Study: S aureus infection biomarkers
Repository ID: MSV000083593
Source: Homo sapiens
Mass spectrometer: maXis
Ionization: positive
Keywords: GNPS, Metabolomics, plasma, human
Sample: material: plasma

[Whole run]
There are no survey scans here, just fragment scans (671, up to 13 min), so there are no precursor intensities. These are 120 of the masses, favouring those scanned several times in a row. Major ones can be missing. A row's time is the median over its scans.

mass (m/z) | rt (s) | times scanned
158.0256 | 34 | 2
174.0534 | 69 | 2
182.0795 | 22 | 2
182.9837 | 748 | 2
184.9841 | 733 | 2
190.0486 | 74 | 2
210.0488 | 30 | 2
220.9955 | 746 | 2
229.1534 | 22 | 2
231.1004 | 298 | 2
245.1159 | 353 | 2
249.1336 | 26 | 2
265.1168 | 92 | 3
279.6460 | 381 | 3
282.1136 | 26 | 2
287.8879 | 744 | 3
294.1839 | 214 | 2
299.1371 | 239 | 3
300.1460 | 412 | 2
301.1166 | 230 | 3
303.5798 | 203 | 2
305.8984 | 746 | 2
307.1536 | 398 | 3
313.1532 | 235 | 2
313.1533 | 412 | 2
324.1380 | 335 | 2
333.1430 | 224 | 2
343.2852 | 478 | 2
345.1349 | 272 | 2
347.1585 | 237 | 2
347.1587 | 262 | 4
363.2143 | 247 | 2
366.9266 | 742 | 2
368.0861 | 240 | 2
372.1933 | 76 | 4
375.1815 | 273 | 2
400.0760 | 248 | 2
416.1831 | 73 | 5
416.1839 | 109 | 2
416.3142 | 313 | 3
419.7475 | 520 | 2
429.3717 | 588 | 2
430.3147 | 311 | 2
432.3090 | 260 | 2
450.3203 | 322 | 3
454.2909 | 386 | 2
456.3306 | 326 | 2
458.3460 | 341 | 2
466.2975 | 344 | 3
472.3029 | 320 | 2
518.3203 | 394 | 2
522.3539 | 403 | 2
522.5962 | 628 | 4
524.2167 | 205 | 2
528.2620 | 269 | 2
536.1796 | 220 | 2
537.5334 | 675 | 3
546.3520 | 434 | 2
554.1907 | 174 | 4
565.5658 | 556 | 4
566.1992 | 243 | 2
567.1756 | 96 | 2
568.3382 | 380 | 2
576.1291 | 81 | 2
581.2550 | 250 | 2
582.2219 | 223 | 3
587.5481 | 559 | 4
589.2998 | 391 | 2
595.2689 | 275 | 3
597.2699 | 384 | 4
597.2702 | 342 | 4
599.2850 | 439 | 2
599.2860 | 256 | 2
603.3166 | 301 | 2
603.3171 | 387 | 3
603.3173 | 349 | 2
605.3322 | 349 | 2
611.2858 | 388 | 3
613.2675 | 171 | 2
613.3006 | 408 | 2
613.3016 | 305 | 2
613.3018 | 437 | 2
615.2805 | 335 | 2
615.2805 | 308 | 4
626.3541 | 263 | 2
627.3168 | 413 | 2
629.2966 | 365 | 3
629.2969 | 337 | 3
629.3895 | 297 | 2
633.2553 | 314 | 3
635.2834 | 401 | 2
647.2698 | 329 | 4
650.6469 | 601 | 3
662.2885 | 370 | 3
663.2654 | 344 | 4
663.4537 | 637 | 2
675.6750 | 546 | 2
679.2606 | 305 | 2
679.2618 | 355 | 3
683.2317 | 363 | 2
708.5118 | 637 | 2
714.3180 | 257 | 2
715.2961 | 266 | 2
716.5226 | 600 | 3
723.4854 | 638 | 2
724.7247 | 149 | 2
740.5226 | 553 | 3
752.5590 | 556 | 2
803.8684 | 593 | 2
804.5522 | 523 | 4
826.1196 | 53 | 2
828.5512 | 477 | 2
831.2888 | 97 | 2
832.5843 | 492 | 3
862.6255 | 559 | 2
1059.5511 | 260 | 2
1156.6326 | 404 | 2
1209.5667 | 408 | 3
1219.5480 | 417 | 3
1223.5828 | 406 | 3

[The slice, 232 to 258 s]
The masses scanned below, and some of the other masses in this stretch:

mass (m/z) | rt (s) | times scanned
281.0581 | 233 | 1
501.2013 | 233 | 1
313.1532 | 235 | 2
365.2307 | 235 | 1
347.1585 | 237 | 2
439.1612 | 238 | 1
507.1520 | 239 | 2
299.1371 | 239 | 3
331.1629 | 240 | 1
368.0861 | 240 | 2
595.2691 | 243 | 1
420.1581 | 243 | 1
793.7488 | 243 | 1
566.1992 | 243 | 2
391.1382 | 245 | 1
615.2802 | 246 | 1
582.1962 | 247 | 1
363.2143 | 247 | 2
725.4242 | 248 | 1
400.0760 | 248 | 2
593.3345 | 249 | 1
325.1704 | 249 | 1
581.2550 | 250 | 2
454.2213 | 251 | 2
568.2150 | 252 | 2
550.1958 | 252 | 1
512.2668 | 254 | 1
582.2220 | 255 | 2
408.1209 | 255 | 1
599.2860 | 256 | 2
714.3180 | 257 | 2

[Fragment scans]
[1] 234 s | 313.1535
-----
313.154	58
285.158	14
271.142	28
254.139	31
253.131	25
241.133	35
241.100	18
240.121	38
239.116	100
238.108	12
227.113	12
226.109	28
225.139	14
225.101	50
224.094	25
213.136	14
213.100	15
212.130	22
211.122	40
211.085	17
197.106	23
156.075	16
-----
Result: C18H21N2O3+; most likely C18H20N2O3 as [M+H]+. No structure assigned.
Peak formulas, by exact mass:
313.154: C18H21N2O3+ (precursor)
285.158: C17H21N2O2+ (loss of CO)
271.142: C16H19N2O2+ (loss of C2H2O)
253.131: C16H17N2O+ (loss of C2H4O2)
241.133: C15H17N2O+ (loss of C3H4O2)
239.116: C15H15N2O+ (loss of C3H6O2)
225.101: C14H13N2O+ (loss of C4H8O2)
213.136: C14H17N2+
213.100: C13H13N2O+
211.122: C14H15N2+
211.085: C13H11N2O+
197.106: C13H13N2+

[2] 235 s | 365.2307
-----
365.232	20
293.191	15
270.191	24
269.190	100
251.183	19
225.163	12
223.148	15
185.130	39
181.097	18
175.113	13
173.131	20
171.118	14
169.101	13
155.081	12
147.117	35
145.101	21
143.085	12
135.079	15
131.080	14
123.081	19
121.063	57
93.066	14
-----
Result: C21H33O5+; most likely C21H32O5 as [M+H]+. No structure assigned. Likely class: Steroids and steroid derivatives.
Ranked candidates for C21H32O5 [M+H]+:
20alpha-Dihydrocortisol, CC12CCC(=O)C=C1CCC1C2C(O)CC2(C)C1CCC2(O)C(O)CO (46%)
CC12C(=CC(=O)CC1O)CCC1C2CCC2(C)C1CCC2(O)C(O)CO (8%)
not listed (46%)
Peak formulas, by exact mass:
365.232: C21H33O5+ (precursor)
269.190: C19H25O+
251.183: C12H27O5+
185.130: C14H17+
173.131: C13H17+
169.101: C13H13+
147.117: C11H15+
145.101: C11H13+
143.085: C11H11+
135.079: C9H11O+
123.081: C8H11O+
121.063: C8H9O+

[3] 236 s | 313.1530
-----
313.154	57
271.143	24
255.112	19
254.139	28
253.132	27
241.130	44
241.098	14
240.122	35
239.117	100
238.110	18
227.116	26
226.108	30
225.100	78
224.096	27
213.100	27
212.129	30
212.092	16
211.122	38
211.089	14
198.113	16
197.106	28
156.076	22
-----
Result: C18H21N2O3+; most likely C18H20N2O3 as [M+H]+. No structure assigned.
Peak formulas, by exact mass:
313.154: C18H21N2O3+ (precursor)
271.143: C16H19N2O2+ (loss of C2H2O)
255.112: C15H15N2O2+ (loss of C3H6O)
253.132: C16H17N2O+ (loss of C2H4O2)
241.130: C15H17N2O+ (loss of C3H4O2)
239.117: C15H15N2O+ (loss of C3H6O2)
227.116: C14H15N2O+ (loss of C4H6O2)
225.100: C14H13N2O+ (loss of C4H8O2)
213.100: C13H13N2O+
211.122: C14H15N2+
197.106: C13H13N2+

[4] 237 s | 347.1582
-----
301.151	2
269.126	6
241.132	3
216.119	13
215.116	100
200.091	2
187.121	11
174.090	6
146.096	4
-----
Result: C18H23N2O5+; most likely C18H22N2O5 as [M+H]+. No structure assigned.
Peak formulas, by exact mass:
269.126: C16H17N2O2+ (loss of C2H6O3)
215.116: C13H15N2O+
187.121: C12H15N2+
174.090: C11H12NO+
146.096: C10H12N+

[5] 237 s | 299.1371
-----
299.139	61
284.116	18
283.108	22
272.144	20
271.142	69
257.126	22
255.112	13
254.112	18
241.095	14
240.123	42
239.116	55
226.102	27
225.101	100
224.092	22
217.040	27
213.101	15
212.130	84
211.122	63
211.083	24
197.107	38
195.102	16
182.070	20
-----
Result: Composition C17H19N2O3+; not identified further.
Peak formulas, by exact mass:
299.139: C17H19N2O3+ (precursor)
283.108: C16H15N2O3+ (loss of CH4)
271.142: C16H19N2O2+ (loss of CO)
257.126: C15H17N2O2+ (loss of C2H2O)
255.112: C15H15N2O2+ (loss of C2H4O)
241.095: C14H13N2O2+ (loss of C3H6O)
239.116: C15H15N2O+ (loss of C2H4O2)
225.101: C14H13N2O+ (loss of C3H6O2)
213.101: C13H13N2O+ (loss of C4H6O2)
211.122: C14H15N2+ (loss of C3H4O3)
211.083: C13H11N2O+ (loss of C4H8O2)
197.107: C13H13N2+

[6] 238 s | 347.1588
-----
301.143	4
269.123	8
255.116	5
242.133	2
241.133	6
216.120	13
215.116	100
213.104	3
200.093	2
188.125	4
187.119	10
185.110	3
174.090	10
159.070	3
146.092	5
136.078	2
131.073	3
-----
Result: C18H23N2O5+; most likely C18H22N2O5 as [M+H]+. No structure assigned.
Peak formulas, by exact mass:
241.133: C15H17N2O+
215.116: C13H15N2O+
174.090: C11H12NO+

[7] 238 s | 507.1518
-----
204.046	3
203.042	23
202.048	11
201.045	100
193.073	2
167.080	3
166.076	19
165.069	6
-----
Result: Tentative composition C23H25ClN6NaO4+. This ion alone may not settle the call.
Peak formulas, by exact mass:
165.069: C13H9+

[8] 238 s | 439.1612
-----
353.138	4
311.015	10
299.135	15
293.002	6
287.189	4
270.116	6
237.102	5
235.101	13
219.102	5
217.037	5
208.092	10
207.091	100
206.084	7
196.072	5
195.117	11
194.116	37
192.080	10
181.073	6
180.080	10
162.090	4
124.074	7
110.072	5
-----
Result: [M+H]+ of C22H23ClN6O2; a weak lead is CC(O)CCc1nc(Cl)c(CO)n1Cc1ccc(-c2ccccc2-c2nn[nH]n2)cc1 or something close to it. A better scan would help confirm this.
Ranked candidates for C22H23ClN6O2 [M+H]+:
CC(O)CCc1nc(Cl)c(CO)n1Cc1ccc(-c2ccccc2-c2nn[nH]n2)cc1 (37%)
CCCC(O)c1nc(Cl)c(CO)n1Cc1ccc(-c2ccccc2-c2nn[nH]n2)cc1 (5%)
not listed (58%)
Peak formulas, by exact mass:
192.080: C14H10N+
180.080: C13H10N+
162.090: C10H12NO+
124.074: C7H10NO+

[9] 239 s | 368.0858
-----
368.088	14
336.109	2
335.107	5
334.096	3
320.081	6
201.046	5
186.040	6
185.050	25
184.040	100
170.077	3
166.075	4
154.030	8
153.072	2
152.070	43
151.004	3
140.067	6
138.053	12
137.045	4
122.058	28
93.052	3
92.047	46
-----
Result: [M+H]+, C16H15F2N3O3S, COc1ccnc(CSc2nc3cc(OC(F)F)ccc3[nH]2)c1OC, Pantoprazole sulfide [level 2].
Peak formulas, by exact mass:
368.088: C16H16F2N3O3S+ (precursor)
334.096: C16H14F2N3O3+ (loss of H2S)
320.081: C15H12F2N3O3+ (loss of CH4S)
122.058: C7H8NO+
92.047: C6H6N+

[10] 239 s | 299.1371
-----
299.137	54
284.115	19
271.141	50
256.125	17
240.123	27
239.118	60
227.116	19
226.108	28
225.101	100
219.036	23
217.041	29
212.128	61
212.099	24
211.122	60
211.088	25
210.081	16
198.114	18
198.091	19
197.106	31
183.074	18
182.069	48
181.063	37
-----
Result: Tentative composition C17H19N2O3+.
Peak formulas, by exact mass:
299.137: C17H19N2O3+ (precursor)
271.141: C16H19N2O2+ (loss of CO)
239.118: C15H15N2O+ (loss of C2H4O2)
227.116: C14H15N2O+ (loss of C3H4O2)
225.101: C14H13N2O+ (loss of C3H6O2)
211.122: C14H15N2+ (loss of C3H4O3)
198.091: C13H12NO+
197.106: C13H13N2+
181.063: C13H9O+

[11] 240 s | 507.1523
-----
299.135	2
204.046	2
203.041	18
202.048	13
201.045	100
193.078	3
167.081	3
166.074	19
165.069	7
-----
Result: Formula candidates: C22H27N4O8S+, score 0.11. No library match.

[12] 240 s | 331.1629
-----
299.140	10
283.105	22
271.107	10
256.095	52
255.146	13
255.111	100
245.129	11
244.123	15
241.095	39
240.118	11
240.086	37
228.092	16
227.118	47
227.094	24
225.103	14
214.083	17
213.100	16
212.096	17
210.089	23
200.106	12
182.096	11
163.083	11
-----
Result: Tentative composition C18H23N2O4+.
Peak formulas, by exact mass:
299.140: C17H19N2O3+ (loss of CH4O)
283.105: C16H15N2O3+
271.107: C15H15N2O3+ (loss of C3H8O)
256.095: C15H14NO3+ (loss of C3H9NO)
255.146: C16H19N2O+ (loss of C2H4O3)
255.111: C15H15N2O2+ (loss of C3H8O2)
241.095: C14H13N2O2+ (loss of C4H10O2)
227.118: C14H15N2O+
225.103: C14H13N2O+
214.083: C13H12NO2+
213.100: C13H13N2O+
210.089: C14H12NO+
200.106: C13H14NO+
182.096: C13H12N+

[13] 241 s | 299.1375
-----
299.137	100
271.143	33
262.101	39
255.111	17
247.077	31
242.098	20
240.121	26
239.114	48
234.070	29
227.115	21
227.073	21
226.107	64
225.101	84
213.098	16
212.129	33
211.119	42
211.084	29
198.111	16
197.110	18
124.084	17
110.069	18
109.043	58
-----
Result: Tentative composition C17H19N2O3+.
Peak formulas, by exact mass:
299.137: C17H19N2O3+ (precursor)
271.143: C16H19N2O2+ (loss of CO)
255.111: C15H15N2O2+ (loss of C2H4O)
239.114: C15H15N2O+ (loss of C2H4O2)
227.115: C14H15N2O+ (loss of C3H4O2)
225.101: C14H13N2O+ (loss of C3H6O2)
211.119: C14H15N2+ (loss of C3H4O3)
211.084: C13H11N2O+ (loss of C4H8O2)

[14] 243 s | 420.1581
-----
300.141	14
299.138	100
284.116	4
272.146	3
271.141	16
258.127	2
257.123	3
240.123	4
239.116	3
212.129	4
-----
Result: C20H26N3O5S+; most likely C20H25N3O5S as [M+H]+. No structure assigned.
Peak formulas, by exact mass:
271.141: C16H19N2O2+

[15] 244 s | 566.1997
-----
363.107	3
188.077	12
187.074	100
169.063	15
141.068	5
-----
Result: Tentative composition C30H32NO10+. This ion alone may not settle the call.
Peak formulas, by exact mass:
187.074: C12H11O2+
169.063: C12H9O+
141.068: C11H9+

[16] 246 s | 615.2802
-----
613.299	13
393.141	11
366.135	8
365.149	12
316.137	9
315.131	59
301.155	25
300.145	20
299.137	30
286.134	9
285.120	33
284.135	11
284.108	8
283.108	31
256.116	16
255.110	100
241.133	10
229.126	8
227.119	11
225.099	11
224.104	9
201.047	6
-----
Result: C34H39N4O7+; most likely C34H38N4O7 as [M+H]+. No structure assigned.
Peak formulas, by exact mass:
315.131: C17H19N2O4+
300.145: C20H18N3+
286.134: C19H16N3+
285.120: C16H17N2O3+
255.110: C15H15N2O2+
241.133: C15H17N2O+
229.126: C9H17N4O3+
225.099: C14H13N2O+
224.104: C15H14NO+

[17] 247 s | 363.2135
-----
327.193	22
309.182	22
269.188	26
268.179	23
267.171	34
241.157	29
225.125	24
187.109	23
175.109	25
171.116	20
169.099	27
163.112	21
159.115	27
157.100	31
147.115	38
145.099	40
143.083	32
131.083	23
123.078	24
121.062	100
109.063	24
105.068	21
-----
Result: Hydrocortisone, C21H30O5, [M+H]+, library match (level 2). SMILES C12CCC3=CC(=O)CCC3(C)C1C(O)CC1(C)C2CCC1(O)C(=O)CO. (Steroids and steroid derivatives).
Peak formulas, by exact mass:
309.182: C21H25O2+ (loss of 3 H2O)
269.188: C19H25O+ (loss of C2H6O4)
267.171: C19H23O+
241.157: C17H21O+
187.109: C13H15O+
175.109: C12H15O+
171.116: C13H15+
169.099: C13H13+
163.112: C11H15O+
159.115: C12H15+
157.100: C12H13+
147.115: C11H15+
145.099: C11H13+
143.083: C11H11+
131.083: C10H11+
121.062: C8H9O+
109.063: C7H9O+
105.068: C8H9+

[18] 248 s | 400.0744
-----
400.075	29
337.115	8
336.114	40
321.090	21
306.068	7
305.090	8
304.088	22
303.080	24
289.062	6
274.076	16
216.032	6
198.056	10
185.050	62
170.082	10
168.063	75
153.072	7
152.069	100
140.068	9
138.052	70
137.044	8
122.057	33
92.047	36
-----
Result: [M+H]+ of C16H15F2N3O5S, probably COc1ccnc(CS(=O)(=O)c2nc3ccc(OC(F)F)cc3[nH]2)c1OC. Likely class: Benzimidazoles.
Ranked candidates for C16H15F2N3O5S [M+H]+:
COc1ccnc(CS(=O)(=O)c2nc3ccc(OC(F)F)cc3[nH]2)c1OC (80%)
not listed (20%)
Peak formulas, by exact mass:
400.075: C16H16F2N3O5S+ (precursor)
336.114: C16H16F2N3O3+ (loss of O2S)
152.069: C8H10NO2+
140.068: C7H10NO2+
137.044: C4H9O5+
92.047: C6H6N+

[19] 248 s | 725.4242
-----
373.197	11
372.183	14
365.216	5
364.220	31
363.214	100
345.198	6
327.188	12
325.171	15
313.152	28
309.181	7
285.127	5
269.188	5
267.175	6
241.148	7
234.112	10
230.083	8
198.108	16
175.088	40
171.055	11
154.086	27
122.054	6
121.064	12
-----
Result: Comes out with scan 17, and the two masses fit one molecule, C21H30O5, as [M+H]+ there and [2M+H]+ here. The ion is then C42H61O10+.

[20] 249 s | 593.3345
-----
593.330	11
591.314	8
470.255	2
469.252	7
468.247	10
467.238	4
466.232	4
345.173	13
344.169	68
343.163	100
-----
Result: C33H45N4O6+; most likely C33H44N4O6 as [M+H]+. No structure assigned. Likely class: Tetrapyrroles and derivatives. A better scan would help confirm this.
Ranked candidates for C33H44N4O6 [M+H]+:
CCC1=C(C)C(=O)NC1CC1=NC(=Cc2[nH]c(CC3NC(=O)C(CC)C3C)c(C)c2CCC(=O)O)C(CCC(=O)O)=C1C (in silico) (10%)
CCC=C(C)C(Cc1[nH]c(C=C2N=C(CC3NC(=O)C(C)=C3CC)C(C)=C2CCC(=O)O)c(CCC(=O)O)c1C)NC=O (3%)
not listed (87%)
Peak formulas, by exact mass:
593.330: C33H45N4O6+ (precursor)
469.252: C28H37O6+
467.238: C28H35O6+

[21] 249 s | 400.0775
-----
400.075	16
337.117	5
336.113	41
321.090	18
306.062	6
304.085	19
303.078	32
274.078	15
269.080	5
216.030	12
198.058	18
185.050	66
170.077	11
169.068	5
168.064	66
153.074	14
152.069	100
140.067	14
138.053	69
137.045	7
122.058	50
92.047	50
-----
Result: [M+H]+ of C16H15F2N3O5S, probably COc1ccnc(CS(=O)(=O)c2nc3ccc(OC(F)F)cc3[nH]2)c1OC. Likely class: Benzimidazoles.
Ranked candidates for C16H15F2N3O5S [M+H]+:
COc1ccnc(CS(=O)(=O)c2nc3ccc(OC(F)F)cc3[nH]2)c1OC (80%)
not listed (20%)
Peak formulas, by exact mass:
400.075: C16H16F2N3O5S+ (precursor)
336.113: C16H16F2N3O3+ (loss of O2S)
304.085: C15H12F2N3O2+ (loss of CH4O3S)
152.069: C8H10NO2+
138.053: C7H8NO2+
122.058: C7H8NO+
92.047: C6H6N+

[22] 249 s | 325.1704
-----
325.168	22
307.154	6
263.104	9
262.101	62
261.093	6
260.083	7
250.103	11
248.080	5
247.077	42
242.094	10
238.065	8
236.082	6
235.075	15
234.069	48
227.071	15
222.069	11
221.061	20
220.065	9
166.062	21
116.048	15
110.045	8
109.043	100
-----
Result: [M+H]+, C20H21FN2O, CN(C)CCCC1(c2ccc(F)cc2)OCc2cc(C#N)ccc21, Citalopram [level 2] No standard was run, so an isomer is possible. Belongs to Benzenoids > Benzene and substituted derivatives.
Peak formulas, by exact mass:
325.168: C20H22FN2O+ (precursor)
262.101: C18H13FN+
242.094: C15H13FNO+ (loss of C5H9N)
238.065: C15H9FNO+ (loss of C5H13N)
236.082: C16H11FN+ (loss of C4H11NO)
222.069: C15H9FN+
166.062: C12H8N+
116.048: C8H6N+
109.043: C7H6F+ fluorobenzyl

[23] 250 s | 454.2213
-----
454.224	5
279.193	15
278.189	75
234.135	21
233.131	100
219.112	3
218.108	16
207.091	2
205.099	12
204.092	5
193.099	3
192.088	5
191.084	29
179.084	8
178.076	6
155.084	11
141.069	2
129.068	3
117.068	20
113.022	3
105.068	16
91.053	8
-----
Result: [M+H]+ of C26H31NO6, probably C[N+](C)(CCC=C1c2ccccc2CCc2ccccc21)C1OC(C(=O)[O-])C(O)C(O)C1O.
Ranked candidates for C26H31NO6 [M+H]+:
C[N+](C)(CCC=C1c2ccccc2CCc2ccccc21)C1OC(C(=O)[O-])C(O)C(O)C1O (76%)
not listed (24%)
Peak formulas, by exact mass:
454.224: C26H32NO6+ (precursor)
278.189: C20H24N+
233.131: C18H17+
205.099: C16H13+
191.084: C15H11+
179.084: C14H11+
155.084: C12H11+
117.068: C9H9+
105.068: C8H9+
91.053: C7H7+ benzyl/tropylium

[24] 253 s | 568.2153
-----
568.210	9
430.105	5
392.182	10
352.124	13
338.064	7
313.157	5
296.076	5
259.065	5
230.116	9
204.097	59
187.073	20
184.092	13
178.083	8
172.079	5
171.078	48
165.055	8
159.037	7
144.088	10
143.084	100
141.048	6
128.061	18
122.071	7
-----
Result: [M+H]+ of C28H32F3NO8; probably CC(NCCCc1cccc(C(F)(F)F)c1)C1=CC(O)C(OC2OC(C(=O)O)C(O)C(O)C2O)c2ccccc21 or a near isomer. Likely class: Organooxygen compounds.
Peak formulas, by exact mass:
568.210: C28H33F3NO8+ (precursor)
430.105: C19H19F3NO7+
204.097: C10H13F3N+
171.078: C12H11O+
165.055: C6H10FO4+
143.084: C11H11+

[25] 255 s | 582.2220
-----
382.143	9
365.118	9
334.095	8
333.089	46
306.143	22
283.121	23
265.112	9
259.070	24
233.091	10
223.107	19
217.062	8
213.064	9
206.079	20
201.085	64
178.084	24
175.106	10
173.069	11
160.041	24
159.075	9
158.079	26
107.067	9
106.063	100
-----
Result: Tentative composition C25H36N5O9S+.
Peak formulas, by exact mass:
233.091: C12H13N2O3+
223.107: C11H15N2O3+
206.079: C11H12NO3+
201.085: C8H13N2O4+
178.084: C10H12NO2+
175.106: C7H15N2O3+
173.069: C10H9N2O+
160.041: C6H10NO2S+
159.075: C6H11N2O3+
158.079: C7H12NO3+
106.063: C7H8N+

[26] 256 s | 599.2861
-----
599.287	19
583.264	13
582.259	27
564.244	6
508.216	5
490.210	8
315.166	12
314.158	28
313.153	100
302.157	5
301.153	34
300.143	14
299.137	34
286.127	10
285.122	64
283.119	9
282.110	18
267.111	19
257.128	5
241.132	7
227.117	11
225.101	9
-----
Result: [M+H]+ of C34H38N4O6; a weak lead is C=CC1=C(C)C(=Cc2[nH]c(Cc3[nH]c(C=C4NC(=O)C(C)=C4C=C)c(C)c3CCC(=O)O)c(CCC(=O)OC)c2C)NC1=O or something close to it. Likely class: Tetrapyrroles and derivatives.
Ranked candidates for C34H38N4O6 [M+H]+:
C=CC1=C(C)C(=Cc2[nH]c(Cc3[nH]c(C=C4NC(=O)C(C)=C4C=C)c(C)c3CCC(=O)O)c(CCC(=O)OC)c2C)NC1=O (6%)
C=CC1=C(C)C(=O)NC1=Cc1[nH]c(Cc2[nH]c(C=C3NC(=O)C(C)=C3C=C)c(C)c2CCC(=O)OC)c(CCC(=O)O)c1C (4%)
not listed (90%)
Peak formulas, by exact mass:
599.287: C34H39N4O6+ (precursor)
582.259: C34H36N3O6+ (loss of NH3)
564.244: C34H34N3O5+ (loss of H2O + NH3)
508.216: C31H30N3O4+ (loss of C3H9NO2)
490.210: C31H28N3O3+
299.137: C17H19N2O3+
285.122: C16H17N2O3+
282.110: C17H16NO3+
267.111: C16H15N2O2+
241.132: C15H17N2O+
227.117: C14H15N2O+
225.101: C14H13N2O+

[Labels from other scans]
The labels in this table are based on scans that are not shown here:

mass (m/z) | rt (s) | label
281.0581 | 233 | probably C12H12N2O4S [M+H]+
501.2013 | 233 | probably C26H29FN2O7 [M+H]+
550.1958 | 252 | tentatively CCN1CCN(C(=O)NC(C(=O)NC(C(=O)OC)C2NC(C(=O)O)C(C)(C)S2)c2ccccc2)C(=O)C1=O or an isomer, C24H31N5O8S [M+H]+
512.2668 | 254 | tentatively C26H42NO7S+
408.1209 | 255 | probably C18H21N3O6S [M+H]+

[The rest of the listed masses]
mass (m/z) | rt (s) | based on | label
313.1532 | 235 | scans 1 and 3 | probably C18H20N2O3 [M+H]+
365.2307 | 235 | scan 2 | probably C21H32O5 [M+H]+
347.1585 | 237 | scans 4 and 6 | probably C18H22N2O5 [M+H]+
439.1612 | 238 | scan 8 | tentatively CC(O)CCc1nc(Cl)c(CO)n1Cc1ccc(-c2ccccc2-c2nn[nH]n2)cc1 or an isomer, C22H23ClN6O2 [M+H]+
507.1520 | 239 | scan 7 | tentatively C23H25ClN6NaO4+
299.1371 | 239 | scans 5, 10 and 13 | C17H19N2O3+
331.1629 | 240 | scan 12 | tentatively C18H23N2O4+
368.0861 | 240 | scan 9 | putatively Pantoprazole sulfide, C16H15F2N3O3S [M+H]+
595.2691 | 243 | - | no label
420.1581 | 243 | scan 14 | probably C20H25N3O5S [M+H]+
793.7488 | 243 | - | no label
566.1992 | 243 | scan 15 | tentatively C30H32NO10+
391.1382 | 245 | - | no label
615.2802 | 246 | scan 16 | probably C34H38N4O7 [M+H]+
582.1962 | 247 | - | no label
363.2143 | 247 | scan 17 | putatively Hydrocortisone, C21H30O5 [M+H]+
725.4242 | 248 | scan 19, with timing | probably [2M+H]+ of the molecule that gives 363.2143 (putatively Hydrocortisone)
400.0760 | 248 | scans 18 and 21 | likely COc1ccnc(CS(=O)(=O)c2nc3ccc(OC(F)F)cc3[nH]2)c1OC, C16H15F2N3O5S [M+H]+
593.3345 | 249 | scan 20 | probably C33H44N4O6 [M+H]+
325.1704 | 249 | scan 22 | putatively Citalopram, C20H21FN2O [M+H]+
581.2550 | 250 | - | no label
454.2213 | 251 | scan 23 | likely C[N+](C)(CCC=C1c2ccccc2CCc2ccccc21)C1OC(C(=O)[O-])C(O)C(O)C1O, C26H31NO6 [M+H]+
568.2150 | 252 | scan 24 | likely CC(NCCCc1cccc(C(F)(F)F)c1)C1=CC(O)C(OC2OC(C(=O)O)C(O)C(O)C2O)c2ccccc21 or an isomer, C28H32F3NO8 [M+H]+
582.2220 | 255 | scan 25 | tentatively C25H36N5O9S+
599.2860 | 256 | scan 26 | tentatively C=CC1=C(C)C(=Cc2[nH]c(Cc3[nH]c(C=C4NC(=O)C(C)=C4C=C)c(C)c3CCC(=O)O)c(CCC(=O)OC)c2C)NC1=O or an isomer, C34H38N4O6 [M+H]+
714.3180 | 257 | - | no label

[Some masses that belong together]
- At 247 s, 2 masses probably come from one molecule, putatively Hydrocortisone (C21H30O5): 363.2143 [M+H]+ and 725.4242 [2M+H]+.